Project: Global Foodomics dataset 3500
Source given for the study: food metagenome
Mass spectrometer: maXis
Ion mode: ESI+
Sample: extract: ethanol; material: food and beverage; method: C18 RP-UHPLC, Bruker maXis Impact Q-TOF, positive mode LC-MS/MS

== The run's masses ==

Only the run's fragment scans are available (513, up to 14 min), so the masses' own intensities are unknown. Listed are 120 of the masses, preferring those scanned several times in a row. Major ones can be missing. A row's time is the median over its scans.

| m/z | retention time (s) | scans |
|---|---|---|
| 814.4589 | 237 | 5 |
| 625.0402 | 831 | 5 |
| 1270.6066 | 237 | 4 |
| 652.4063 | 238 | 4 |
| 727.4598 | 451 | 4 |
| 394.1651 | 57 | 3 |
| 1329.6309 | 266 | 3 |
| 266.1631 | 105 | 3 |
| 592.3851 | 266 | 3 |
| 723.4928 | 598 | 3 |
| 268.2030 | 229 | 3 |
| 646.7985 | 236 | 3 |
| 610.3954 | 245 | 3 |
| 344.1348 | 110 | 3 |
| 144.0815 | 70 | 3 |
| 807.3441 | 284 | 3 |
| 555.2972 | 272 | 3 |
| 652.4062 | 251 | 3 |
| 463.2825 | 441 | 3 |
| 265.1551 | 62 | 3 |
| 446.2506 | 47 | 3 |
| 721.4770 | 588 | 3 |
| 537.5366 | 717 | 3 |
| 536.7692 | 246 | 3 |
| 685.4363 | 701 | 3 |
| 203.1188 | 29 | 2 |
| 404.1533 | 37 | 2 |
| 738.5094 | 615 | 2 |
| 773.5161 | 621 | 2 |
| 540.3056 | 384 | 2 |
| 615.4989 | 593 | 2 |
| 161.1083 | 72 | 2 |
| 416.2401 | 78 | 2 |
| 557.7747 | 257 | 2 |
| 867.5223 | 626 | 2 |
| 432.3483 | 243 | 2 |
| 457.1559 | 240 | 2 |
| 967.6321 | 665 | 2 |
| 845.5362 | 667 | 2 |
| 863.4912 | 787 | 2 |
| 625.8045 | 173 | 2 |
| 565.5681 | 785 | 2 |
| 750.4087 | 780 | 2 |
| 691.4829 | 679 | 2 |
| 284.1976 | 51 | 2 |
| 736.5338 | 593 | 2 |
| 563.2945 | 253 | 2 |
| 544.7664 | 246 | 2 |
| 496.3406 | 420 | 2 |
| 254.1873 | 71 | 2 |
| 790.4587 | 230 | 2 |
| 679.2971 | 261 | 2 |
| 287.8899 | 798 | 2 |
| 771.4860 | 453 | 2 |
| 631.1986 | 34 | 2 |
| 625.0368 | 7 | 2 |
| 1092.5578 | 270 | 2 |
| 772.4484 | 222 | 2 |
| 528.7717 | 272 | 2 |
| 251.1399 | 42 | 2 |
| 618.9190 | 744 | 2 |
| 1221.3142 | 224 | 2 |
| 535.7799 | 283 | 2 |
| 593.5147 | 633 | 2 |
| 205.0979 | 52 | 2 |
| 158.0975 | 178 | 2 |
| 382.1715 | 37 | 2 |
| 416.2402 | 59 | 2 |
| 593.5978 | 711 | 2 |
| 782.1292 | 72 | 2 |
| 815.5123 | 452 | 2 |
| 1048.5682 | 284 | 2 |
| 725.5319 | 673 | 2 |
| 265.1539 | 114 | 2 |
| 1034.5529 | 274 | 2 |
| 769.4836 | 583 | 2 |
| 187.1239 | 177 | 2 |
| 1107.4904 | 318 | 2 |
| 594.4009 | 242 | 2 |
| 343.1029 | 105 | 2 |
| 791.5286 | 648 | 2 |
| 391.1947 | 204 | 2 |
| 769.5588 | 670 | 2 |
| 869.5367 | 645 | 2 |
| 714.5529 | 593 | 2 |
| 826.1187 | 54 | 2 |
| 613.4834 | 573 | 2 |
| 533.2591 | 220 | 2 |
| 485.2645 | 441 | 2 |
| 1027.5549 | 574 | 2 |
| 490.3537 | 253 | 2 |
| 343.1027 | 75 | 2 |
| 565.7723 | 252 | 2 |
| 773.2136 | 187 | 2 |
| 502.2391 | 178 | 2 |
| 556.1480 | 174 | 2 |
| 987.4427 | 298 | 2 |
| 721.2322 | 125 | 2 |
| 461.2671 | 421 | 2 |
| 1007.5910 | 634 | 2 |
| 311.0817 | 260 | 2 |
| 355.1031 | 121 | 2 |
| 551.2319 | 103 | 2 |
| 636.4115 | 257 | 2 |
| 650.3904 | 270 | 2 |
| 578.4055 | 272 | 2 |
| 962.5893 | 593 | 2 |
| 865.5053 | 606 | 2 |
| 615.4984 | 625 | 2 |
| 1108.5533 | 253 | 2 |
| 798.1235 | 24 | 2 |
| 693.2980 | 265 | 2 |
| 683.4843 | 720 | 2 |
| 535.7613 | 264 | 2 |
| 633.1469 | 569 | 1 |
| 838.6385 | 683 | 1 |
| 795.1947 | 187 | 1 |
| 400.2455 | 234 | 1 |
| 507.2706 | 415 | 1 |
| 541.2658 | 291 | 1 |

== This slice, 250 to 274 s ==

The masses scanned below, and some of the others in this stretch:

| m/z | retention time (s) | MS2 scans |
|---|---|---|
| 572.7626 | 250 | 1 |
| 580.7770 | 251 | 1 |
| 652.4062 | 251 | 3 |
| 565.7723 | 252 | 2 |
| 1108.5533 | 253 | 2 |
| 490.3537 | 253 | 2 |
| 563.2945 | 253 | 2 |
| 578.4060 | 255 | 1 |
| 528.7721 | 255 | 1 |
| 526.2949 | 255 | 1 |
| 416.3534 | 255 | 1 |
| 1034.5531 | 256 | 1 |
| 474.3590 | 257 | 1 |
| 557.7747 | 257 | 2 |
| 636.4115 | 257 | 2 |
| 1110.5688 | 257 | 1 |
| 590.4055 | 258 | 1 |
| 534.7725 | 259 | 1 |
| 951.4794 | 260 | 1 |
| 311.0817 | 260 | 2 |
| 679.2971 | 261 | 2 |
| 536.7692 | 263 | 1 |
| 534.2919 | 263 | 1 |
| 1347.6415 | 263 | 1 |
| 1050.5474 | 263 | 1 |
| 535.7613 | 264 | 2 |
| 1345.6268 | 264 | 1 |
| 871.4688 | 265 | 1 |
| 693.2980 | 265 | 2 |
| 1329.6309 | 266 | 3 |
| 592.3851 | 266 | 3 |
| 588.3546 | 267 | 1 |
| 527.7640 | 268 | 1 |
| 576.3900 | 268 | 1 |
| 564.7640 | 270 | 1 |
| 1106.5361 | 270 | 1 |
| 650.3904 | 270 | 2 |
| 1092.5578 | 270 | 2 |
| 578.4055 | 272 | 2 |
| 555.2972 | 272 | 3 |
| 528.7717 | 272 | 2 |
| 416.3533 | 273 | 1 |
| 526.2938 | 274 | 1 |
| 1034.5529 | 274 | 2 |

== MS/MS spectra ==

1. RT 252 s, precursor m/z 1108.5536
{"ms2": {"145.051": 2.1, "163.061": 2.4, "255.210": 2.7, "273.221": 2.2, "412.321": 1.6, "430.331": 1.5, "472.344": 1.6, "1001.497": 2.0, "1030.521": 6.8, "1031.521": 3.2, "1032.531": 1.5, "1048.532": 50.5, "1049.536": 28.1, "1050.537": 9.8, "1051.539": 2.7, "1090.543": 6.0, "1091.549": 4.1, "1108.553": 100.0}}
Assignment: Mass differences fit H2O to 1090.543, C2H4O2 to 1048.532. Formula: undetermined. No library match.

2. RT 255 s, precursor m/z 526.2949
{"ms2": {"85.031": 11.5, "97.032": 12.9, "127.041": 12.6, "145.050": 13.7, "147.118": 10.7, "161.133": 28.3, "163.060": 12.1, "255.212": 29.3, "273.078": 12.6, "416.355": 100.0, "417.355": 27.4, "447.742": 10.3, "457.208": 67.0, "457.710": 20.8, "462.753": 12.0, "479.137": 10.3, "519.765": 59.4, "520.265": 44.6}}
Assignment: Small ions: 161.133 C12H17+, 147.118 C11H15+. Formula: undetermined. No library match.

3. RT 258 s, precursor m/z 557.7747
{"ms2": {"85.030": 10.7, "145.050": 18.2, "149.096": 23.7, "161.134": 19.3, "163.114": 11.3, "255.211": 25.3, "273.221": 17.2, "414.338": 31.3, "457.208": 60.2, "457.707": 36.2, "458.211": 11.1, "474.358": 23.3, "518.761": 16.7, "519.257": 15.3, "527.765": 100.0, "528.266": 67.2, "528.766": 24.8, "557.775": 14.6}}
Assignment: Mass differences fit CH2O to 527.765. Small ions: 163.114 C11H15O+, 161.134 C12H17+, 85.030 C4H5O2+. Formula: undetermined. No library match.

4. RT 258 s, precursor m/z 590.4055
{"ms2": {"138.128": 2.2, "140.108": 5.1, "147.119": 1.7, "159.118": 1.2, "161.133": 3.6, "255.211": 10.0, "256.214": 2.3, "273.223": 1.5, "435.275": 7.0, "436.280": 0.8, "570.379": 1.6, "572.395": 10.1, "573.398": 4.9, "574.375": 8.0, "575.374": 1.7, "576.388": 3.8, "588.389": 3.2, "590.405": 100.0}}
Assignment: C34H56NO7+; most likely C34H55NO7 as [M+H]+. No structure assigned.
Peaks: 138.128 C9H16N+ | 140.108 C8H14NO+ | 159.118 C12H15+ | 161.133 C12H17+ | 255.211 C19H27+ | 273.223 C19H29O+ | 435.275 C25H39O6+ | 572.395 C34H54NO6+ (loss of H2O) | 574.375 C33H52NO7+ (loss of CH4) | 590.405 C34H56NO7+ precursor

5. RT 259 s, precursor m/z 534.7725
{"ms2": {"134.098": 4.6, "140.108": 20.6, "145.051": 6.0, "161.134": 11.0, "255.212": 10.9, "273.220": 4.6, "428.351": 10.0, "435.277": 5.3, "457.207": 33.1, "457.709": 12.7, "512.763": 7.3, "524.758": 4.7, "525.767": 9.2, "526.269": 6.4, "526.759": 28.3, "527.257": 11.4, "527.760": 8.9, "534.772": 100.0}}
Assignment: Small ions: 161.134 C12H17+, 134.098 C9H12N+. Formula: undetermined. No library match.

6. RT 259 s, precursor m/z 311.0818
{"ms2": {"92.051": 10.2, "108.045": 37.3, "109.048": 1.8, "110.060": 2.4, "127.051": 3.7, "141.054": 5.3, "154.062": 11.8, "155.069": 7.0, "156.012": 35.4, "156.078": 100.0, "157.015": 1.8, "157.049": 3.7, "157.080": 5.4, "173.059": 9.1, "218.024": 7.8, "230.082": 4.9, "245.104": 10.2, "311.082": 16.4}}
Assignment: Likely Sulfadimethoxine, COc1cc(NS(=O)(=O)c2ccc(N)cc2)nc(OC)n1 (C12H14N4O4S, [M+H]+). Likely class: Benzene and substituted derivatives.
Structure candidates for C12H14N4O4S [M+H]+, most likely first: Sulfadimethoxine, COc1cc(NS(=O)(=O)c2ccc(N)cc2)nc(OC)n1: 79% | sulphamoprine, COc1cc(OC)nc(NS(=O)(=O)c2ccc(N)cc2)n1: 9% | Sulfadoxine, COc1ncnc(NS(=O)(=O)c2ccc(N)cc2)c1OC: 5% | something else: 7%
Peaks: 92.051 C6H6N+ from *c1ccc(N)cc1 | 108.045 C6H6NO+ | 154.062 C6H8N3O2+ from *Nc1cc(OC)nc(OC)n1 | 156.012 C6H6NO2S+ from *S(=O)(=O)c1ccc(N)cc1 | 156.078 C6H10N3O2+ from *Nc1cc(OC)nc(OC)n1 | 218.024 C6H8N3O4S+ from *S(=O)(=O)Nc1cc(OC)nc(OC)n1 | 245.104 C12H13N4O2+ (loss of H2O2S) | 311.082 C12H15N4O4S+ precursor

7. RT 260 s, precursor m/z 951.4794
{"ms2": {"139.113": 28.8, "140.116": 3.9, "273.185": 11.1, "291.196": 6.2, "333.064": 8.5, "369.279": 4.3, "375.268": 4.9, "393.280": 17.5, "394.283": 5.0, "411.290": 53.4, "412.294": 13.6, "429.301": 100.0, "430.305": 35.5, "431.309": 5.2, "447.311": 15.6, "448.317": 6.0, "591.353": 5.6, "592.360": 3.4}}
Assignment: C45H75O21+; most likely C45H74O21 as [M+H]+. No structure assigned. Likely class: Steroids and steroid derivatives.
Peaks: 139.113 C9H15O+ | 273.185 C18H25O2+ | 291.196 C18H27O3+ | 369.279 C25H37O2+ | 393.280 C27H37O2+ | 411.290 C27H39O3+ | 429.301 C27H41O4+ | 447.311 C27H43O5+ | 591.353 C33H51O9+

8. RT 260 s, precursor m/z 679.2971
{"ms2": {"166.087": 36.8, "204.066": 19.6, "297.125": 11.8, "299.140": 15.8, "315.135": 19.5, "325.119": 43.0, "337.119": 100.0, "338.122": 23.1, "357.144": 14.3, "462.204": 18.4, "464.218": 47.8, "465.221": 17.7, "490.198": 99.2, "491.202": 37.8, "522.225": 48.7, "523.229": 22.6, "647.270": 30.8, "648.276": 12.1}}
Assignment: Tentatively Hv-NCC-1, COC(=O)C1C(=O)c2c([nH]c(Cc3[nH]c(C=O)c(C)c3CCO)c2C)C1c1[nH]c(CC2NC(=O)C(C(O)CO)=C2C)c(C)c1CCC(=O)O (C35H42N4O10, [M+H]+). Likely class: Tetrapyrroles and derivatives.
Structure candidates for C35H42N4O10 [M+H]+, most likely first: Hv-NCC-1, COC(=O)C1C(=O)c2c([nH]c(Cc3[nH]c(C=O)c(C)c3CCO)c2C)C1c1[nH]c(CC2NC(=O)C(C(O)CO)=C2C)c(C)c1CCC(=O)O: 69% | something else: 31%
Peaks: 166.087 C9H12NO2+ | 204.066 C11H10NO3+ | 297.125 C17H17N2O3+ | 299.140 C17H19N2O3+ | 315.135 C17H19N2O4+ | 325.119 C18H17N2O4+ | 337.119 C19H17N2O4+ | 462.204 C26H28N3O5+ | 522.225 C28H32N3O7+

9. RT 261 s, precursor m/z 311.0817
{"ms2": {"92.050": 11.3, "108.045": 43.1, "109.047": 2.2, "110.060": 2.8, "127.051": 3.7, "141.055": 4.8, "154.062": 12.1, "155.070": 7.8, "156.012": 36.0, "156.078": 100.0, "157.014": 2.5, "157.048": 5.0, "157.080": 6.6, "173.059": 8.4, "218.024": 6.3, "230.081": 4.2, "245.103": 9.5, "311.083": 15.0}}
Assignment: Likely Sulfadimethoxine, COc1cc(NS(=O)(=O)c2ccc(N)cc2)nc(OC)n1 (C12H14N4O4S, [M+H]+). Likely class: Benzene and substituted derivatives.
Structure candidates for C12H14N4O4S [M+H]+, most likely first: Sulfadimethoxine, COc1cc(NS(=O)(=O)c2ccc(N)cc2)nc(OC)n1: 79% | sulphamoprine, COc1cc(OC)nc(NS(=O)(=O)c2ccc(N)cc2)n1: 9% | Sulfadoxine, COc1ncnc(NS(=O)(=O)c2ccc(N)cc2)c1OC: 5% | something else: 7%
Peaks: 92.050 C6H6N+ from *c1ccc(N)cc1 | 108.045 C6H6NO+ | 141.055 C7H9O3+ | 154.062 C6H8N3O2+ from *Nc1cc(OC)nc(OC)n1 | 156.012 C6H6NO2S+ from *S(=O)(=O)c1ccc(N)cc1 | 156.078 C6H10N3O2+ from *Nc1cc(OC)nc(OC)n1 | 218.024 C6H8N3O4S+ from *S(=O)(=O)Nc1cc(OC)nc(OC)n1 | 245.103 C12H13N4O2+ (loss of H2O2S) | 311.083 C12H15N4O4S+ precursor

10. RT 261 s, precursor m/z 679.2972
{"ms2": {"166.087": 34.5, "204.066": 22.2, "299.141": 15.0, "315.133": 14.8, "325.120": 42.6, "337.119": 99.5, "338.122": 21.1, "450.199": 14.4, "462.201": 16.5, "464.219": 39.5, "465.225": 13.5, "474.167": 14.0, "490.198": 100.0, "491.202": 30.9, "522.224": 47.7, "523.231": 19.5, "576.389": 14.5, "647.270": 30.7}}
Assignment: Tentatively Hv-NCC-1, COC(=O)C1C(=O)c2c([nH]c(Cc3[nH]c(C=O)c(C)c3CCO)c2C)C1c1[nH]c(CC2NC(=O)C(C(O)CO)=C2C)c(C)c1CCC(=O)O (C35H42N4O10, [M+H]+). Likely class: Tetrapyrroles and derivatives.
Structure candidates for C35H42N4O10 [M+H]+, most likely first: Hv-NCC-1, COC(=O)C1C(=O)c2c([nH]c(Cc3[nH]c(C=O)c(C)c3CCO)c2C)C1c1[nH]c(CC2NC(=O)C(C(O)CO)=C2C)c(C)c1CCC(=O)O: 68% | something else: 32%
Peaks: 166.087 C9H12NO2+ | 204.066 C11H10NO3+ | 299.141 C17H19N2O3+ | 315.133 C12H19N4O6+ | 325.120 C18H17N2O4+ | 337.119 C19H17N2O4+ | 462.201 C23H30N2O8+• | 464.219 C26H30N3O5+ | 474.167 C26H24N3O6+ | 490.198 C27H28N3O6+ | 523.231 C25H35N2O10+

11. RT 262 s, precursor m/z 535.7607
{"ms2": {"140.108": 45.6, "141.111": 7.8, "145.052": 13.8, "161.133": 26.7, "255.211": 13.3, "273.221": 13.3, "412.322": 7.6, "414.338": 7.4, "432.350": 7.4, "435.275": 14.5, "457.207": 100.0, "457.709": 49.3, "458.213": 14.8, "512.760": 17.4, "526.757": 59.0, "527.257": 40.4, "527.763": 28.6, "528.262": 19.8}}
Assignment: Small ions: 161.133 C12H17+. Formula: undetermined. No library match.

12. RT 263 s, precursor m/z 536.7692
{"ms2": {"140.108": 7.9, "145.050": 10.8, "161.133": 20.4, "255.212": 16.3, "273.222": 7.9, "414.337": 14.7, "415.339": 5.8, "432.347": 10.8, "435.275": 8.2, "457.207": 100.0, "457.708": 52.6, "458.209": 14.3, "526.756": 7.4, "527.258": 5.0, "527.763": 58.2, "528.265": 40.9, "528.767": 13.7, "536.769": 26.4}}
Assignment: Small ions: 161.133 C12H17+, 140.108 C8H14NO+. Formula: undetermined. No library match.

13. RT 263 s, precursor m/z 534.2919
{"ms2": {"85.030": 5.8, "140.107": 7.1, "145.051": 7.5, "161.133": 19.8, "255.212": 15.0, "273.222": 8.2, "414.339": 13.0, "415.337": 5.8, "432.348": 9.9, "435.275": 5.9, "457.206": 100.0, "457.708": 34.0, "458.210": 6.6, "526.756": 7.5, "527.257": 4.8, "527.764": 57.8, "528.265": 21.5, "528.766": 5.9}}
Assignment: Small ions: 161.133 C12H17+, 85.030 C4H5O2+. Formula: undetermined. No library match.

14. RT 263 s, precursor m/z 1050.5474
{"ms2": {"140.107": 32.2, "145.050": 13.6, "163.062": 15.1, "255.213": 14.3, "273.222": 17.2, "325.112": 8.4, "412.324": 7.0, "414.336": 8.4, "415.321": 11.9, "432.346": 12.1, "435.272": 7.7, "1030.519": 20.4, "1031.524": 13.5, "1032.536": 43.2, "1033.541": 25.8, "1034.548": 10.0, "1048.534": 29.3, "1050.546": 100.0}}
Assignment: Mass differences fit H2O to 1032.536. Formula: undetermined. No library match.

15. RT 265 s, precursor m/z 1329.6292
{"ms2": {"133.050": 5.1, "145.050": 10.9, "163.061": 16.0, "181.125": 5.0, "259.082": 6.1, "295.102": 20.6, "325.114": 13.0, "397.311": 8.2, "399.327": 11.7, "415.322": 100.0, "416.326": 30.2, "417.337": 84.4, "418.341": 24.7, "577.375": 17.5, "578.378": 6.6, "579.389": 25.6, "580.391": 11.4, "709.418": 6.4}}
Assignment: Ion formula probably C61H101O31+.
Peaks: 133.050 C5H9O4+ | 145.050 C6H9O4+ | 163.061 C6H11O5+ | 259.082 C11H15O7+ | 295.102 C11H19O9+ | 325.114 C12H21O10+ | 397.311 C27H41O2+ | 399.327 C27H43O2+ | 415.322 C27H43O3+ | 417.337 C27H45O3+

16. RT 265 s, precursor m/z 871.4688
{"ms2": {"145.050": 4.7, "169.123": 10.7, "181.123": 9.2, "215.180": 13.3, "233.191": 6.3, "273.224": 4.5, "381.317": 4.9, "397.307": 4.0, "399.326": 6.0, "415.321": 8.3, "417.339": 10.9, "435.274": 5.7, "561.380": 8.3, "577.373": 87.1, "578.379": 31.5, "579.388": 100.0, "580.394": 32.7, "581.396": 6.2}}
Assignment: Ion formula probably C44H71O17+.

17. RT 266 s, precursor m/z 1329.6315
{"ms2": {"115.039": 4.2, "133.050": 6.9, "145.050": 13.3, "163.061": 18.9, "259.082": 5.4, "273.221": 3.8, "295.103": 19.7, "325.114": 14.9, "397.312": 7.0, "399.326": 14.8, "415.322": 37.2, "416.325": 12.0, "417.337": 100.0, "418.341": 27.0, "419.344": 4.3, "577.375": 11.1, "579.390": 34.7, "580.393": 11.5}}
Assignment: Ion formula probably C61H101O31+.
Peaks: 115.039 C5H7O3+ | 133.050 C5H9O4+ | 145.050 C6H9O4+ | 163.061 C6H11O5+ | 259.082 C11H15O7+ | 295.103 C11H19O9+ | 325.114 C12H21O10+ | 397.312 C27H41O2+ | 399.326 C27H43O2+ | 415.322 C27H43O3+ | 417.337 C27H45O3+

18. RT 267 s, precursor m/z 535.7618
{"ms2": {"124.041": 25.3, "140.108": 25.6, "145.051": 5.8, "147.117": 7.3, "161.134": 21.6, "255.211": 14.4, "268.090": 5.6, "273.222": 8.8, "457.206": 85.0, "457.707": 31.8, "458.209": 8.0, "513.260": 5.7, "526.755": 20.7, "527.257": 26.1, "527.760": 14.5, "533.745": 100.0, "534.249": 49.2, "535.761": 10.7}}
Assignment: Small ions: 161.134 C12H17+, 147.117 C11H15+, 140.108 C8H14NO+, 124.041 C6H6NO2+. Formula: undetermined. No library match.

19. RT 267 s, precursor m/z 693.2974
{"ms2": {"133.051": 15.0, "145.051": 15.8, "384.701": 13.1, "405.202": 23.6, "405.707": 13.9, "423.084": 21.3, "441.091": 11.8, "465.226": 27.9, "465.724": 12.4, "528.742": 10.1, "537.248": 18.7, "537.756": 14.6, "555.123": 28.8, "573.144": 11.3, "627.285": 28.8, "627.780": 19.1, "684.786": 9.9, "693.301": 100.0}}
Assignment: Formula: undetermined. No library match.

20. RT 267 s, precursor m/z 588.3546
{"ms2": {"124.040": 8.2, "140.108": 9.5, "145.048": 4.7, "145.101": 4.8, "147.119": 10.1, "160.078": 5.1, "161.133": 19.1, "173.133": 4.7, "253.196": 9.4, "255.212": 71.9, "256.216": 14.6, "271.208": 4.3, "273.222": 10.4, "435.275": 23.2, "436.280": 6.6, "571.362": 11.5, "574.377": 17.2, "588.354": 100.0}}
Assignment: Small ions: 173.133 C13H17+, 161.133 C12H17+. Formula: undetermined. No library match.

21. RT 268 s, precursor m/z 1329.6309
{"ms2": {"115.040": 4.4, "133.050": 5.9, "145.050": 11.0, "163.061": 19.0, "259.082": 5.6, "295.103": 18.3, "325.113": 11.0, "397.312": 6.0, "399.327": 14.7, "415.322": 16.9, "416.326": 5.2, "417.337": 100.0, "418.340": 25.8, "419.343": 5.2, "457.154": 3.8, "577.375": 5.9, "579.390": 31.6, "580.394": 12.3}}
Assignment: Ion formula probably C61H101O31+.
Peaks: 115.040 C5H7O3+ | 133.050 C5H9O4+ | 145.050 C6H9O4+ | 163.061 C6H11O5+ | 259.082 C11H15O7+ | 295.103 C11H19O9+ | 325.113 C12H21O10+ | 397.312 C27H41O2+ | 399.327 C27H43O2+ | 415.322 C27H43O3+ | 417.337 C27H45O3+

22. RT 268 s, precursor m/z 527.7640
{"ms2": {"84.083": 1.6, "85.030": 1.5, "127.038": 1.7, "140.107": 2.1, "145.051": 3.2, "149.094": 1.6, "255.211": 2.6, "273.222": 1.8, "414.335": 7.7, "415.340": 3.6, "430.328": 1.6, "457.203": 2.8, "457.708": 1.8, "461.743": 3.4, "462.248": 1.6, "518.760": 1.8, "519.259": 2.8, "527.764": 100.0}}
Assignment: Small ions: 85.030 C4H5O2+. Formula: undetermined. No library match.

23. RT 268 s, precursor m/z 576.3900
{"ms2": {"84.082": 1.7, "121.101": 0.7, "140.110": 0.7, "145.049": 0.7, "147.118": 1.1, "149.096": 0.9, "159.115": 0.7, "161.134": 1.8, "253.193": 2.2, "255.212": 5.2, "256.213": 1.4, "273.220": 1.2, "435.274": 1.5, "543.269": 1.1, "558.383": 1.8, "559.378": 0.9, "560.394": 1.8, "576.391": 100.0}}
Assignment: Tentatively 3beta-{O-glucopyranosyloxy}-22alphaN-spirosol-5-ene, CC1CCC2(NC1)OC1CC3C4CC=C5CC(OC6OC(CO)C(O)C(O)C6O)CCC5(C)C4CCC3(C)C1C2C or a related isomer (C33H53NO7, [M+H]+). Likely class: Steroids and steroid derivatives.
Peaks: 84.082 C5H10N+ | 121.101 C9H13+ | 147.118 C11H15+ | 161.134 C12H17+ | 255.212 C19H27+ | 435.274 C25H39O6+ | 558.383 C33H52NO6+ (loss of H2O) | 576.391 C33H54NO7+ precursor

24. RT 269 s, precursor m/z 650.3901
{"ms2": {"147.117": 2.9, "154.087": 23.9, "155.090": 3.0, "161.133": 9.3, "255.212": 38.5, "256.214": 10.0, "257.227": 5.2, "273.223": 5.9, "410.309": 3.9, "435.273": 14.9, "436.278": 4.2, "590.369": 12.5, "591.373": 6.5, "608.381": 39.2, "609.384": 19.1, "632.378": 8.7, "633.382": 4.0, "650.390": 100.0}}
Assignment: Ion formula probably C35H56NO10+.
Peaks: 147.117 C11H15+ | 154.087 C8H12NO2+ | 161.133 C12H17+ | 255.212 C19H27+ | 257.227 C19H29+ | 273.223 C19H29O+ | 410.309 C27H40NO2+ | 590.369 C33H52NO8+ (loss of C2H4O2) | 608.381 C33H54NO9+ (loss of C2H2O) | 650.390 C35H56NO10+ precursor

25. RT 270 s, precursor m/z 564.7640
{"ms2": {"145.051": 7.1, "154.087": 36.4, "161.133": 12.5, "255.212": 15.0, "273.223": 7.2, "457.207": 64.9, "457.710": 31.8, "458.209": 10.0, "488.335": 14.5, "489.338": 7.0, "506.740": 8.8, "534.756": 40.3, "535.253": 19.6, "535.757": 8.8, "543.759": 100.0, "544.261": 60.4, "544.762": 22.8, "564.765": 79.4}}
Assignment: Mass differences fit CH2O to 534.756. Small ions: 161.133 C12H17+. Formula: undetermined. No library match.

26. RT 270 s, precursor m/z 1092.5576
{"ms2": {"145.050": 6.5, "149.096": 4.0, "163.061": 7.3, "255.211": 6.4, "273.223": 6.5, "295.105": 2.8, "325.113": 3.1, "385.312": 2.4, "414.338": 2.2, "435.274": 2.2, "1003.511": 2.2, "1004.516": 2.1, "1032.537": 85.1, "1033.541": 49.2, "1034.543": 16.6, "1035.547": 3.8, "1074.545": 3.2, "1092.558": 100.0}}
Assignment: Ion formula probably C52H86NO23+.
Structure candidates for C52H85NO23 [M+H]+, most likely first: CC(=O)OC1CC(C)CNC12OC1CC3C4CCC5CC(OC6OC(CO)C(OC7OC(CO)C(O)C(OC8OCC(O)C(O)C8O)C7OC7OC(CO)C(O)C(O)C7O)C(O)C6O)CCC5(C)C4CCC3(C)C1C2C: 40% | something else: 60%
Peaks: 145.050 C6H9O4+ | 149.096 C10H13O+ | 163.061 C6H11O5+ | 255.211 C19H27+ | 273.223 C19H29O+ | 1032.537 C50H82NO21+ (loss of C2H4O2) | 1092.558 C52H86NO23+ precursor

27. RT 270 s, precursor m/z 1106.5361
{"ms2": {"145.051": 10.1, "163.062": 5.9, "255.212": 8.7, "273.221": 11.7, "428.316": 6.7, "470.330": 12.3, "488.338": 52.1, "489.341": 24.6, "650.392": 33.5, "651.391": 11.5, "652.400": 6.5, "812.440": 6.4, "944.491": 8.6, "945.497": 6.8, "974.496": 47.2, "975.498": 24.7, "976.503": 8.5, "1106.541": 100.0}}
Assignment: Ion formula probably C52H84NO24+. Likely class: Steroids and steroid derivatives.
Peaks: 145.051 C6H9O4+ | 255.212 C19H27+ | 470.330 C29H44NO4+ | 488.338 C29H46NO5+ | 650.392 C35H56NO10+ | 651.391 C39H55O8+ | 652.400 C39H56O8+• | 812.440 C38H68O18+• | 944.491 C46H74NO19+ | 945.497 C43H77O22+ | 974.496 C47H76NO20+ | 975.498 C51H75O18+ | 1106.541 C52H84NO24+ precursor

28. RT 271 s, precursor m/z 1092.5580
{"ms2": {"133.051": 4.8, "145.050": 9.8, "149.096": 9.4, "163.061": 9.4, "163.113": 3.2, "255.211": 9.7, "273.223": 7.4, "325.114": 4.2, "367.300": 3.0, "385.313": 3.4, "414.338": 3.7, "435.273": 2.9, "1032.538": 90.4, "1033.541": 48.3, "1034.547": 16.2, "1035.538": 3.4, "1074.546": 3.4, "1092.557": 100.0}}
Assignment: Ion formula probably C52H86NO23+.
Structure candidates for C52H85NO23 [M+H]+, most likely first: CC(=O)OC1CC(C)CNC12OC1CC3C4CCC5CC(OC6OC(CO)C(OC7OC(CO)C(O)C(OC8OCC(O)C(O)C8O)C7OC7OC(CO)C(O)C(O)C7O)C(O)C6O)CCC5(C)C4CCC3(C)C1C2C: 40% | something else: 60%
Peaks: 133.051 C5H9O4+ | 145.050 C6H9O4+ | 149.096 C10H13O+ | 163.061 C6H11O5+ | 255.211 C19H27+ | 273.223 C19H29O+ | 325.114 C12H21O10+ | 414.338 C27H44NO2+ | 1032.538 C50H82NO21+ (loss of C2H4O2) | 1092.557 C52H86NO23+ precursor

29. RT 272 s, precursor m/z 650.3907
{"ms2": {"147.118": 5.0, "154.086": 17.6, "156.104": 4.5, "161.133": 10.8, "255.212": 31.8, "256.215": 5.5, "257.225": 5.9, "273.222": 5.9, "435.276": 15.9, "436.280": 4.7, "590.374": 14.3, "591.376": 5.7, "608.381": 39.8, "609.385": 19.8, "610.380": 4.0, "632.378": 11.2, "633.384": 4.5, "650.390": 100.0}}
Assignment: Ion formula probably C35H56NO10+.
Peaks: 147.118 C11H15+ | 154.086 C8H12NO2+ | 161.133 C12H17+ | 255.212 C19H27+ | 273.222 C19H29O+ | 435.276 C25H39O6+ | 590.374 C33H52NO8+ (loss of C2H4O2) | 608.381 C33H54NO9+ (loss of C2H2O) | 650.390 C35H56NO10+ precursor

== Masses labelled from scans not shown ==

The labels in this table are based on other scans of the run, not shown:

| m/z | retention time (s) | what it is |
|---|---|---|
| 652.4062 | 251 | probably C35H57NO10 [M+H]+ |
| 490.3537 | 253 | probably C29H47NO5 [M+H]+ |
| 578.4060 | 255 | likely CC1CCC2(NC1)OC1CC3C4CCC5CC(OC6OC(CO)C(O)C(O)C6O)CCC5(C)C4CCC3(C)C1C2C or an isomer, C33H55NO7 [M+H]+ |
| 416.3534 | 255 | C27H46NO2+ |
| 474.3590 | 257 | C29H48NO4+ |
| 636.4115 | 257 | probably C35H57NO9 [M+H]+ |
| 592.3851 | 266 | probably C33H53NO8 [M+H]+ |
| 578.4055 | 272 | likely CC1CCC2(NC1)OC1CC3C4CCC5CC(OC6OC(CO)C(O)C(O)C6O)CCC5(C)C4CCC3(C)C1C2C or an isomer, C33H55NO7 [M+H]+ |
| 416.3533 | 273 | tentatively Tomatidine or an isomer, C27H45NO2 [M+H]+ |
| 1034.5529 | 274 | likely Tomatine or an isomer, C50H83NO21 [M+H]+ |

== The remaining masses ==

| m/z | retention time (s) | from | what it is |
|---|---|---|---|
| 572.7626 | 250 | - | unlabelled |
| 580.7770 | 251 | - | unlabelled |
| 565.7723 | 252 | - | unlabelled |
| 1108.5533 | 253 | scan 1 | unlabelled |
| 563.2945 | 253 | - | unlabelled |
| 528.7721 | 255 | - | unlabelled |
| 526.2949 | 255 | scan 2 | unlabelled |
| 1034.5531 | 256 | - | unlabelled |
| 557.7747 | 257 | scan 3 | unlabelled |
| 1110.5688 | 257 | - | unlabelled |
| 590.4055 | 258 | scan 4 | probably C34H55NO7 [M+H]+ |
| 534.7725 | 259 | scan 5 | unlabelled |
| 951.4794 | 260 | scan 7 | probably C45H74O21 [M+H]+ |
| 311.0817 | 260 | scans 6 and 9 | likely Sulfadimethoxine, C12H14N4O4S [M+H]+, often an added standard |
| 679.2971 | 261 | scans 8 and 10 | tentatively Hv-NCC-1, C35H42N4O10 [M+H]+ |
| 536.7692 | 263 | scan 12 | unlabelled |
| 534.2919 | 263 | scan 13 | unlabelled |
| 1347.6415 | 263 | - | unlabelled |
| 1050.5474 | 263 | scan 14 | unlabelled |
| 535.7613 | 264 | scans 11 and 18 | unlabelled |
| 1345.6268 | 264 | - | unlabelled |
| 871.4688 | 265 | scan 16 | tentatively C44H71O17+ |
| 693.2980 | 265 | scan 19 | unlabelled |
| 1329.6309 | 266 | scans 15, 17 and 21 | tentatively C61H101O31+ |
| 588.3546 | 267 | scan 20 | unlabelled |
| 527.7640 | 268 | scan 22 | unlabelled |
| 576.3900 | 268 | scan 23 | tentatively 3beta-{O-glucopyranosyloxy}-22alphaN-spirosol-5-ene or an isomer, C33H53NO7 [M+H]+ |
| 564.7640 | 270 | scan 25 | unlabelled |
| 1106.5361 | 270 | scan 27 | tentatively C52H84NO24+ |
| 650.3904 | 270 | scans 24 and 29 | tentatively C35H56NO10+ |
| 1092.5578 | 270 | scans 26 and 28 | tentatively C52H86NO23+ |
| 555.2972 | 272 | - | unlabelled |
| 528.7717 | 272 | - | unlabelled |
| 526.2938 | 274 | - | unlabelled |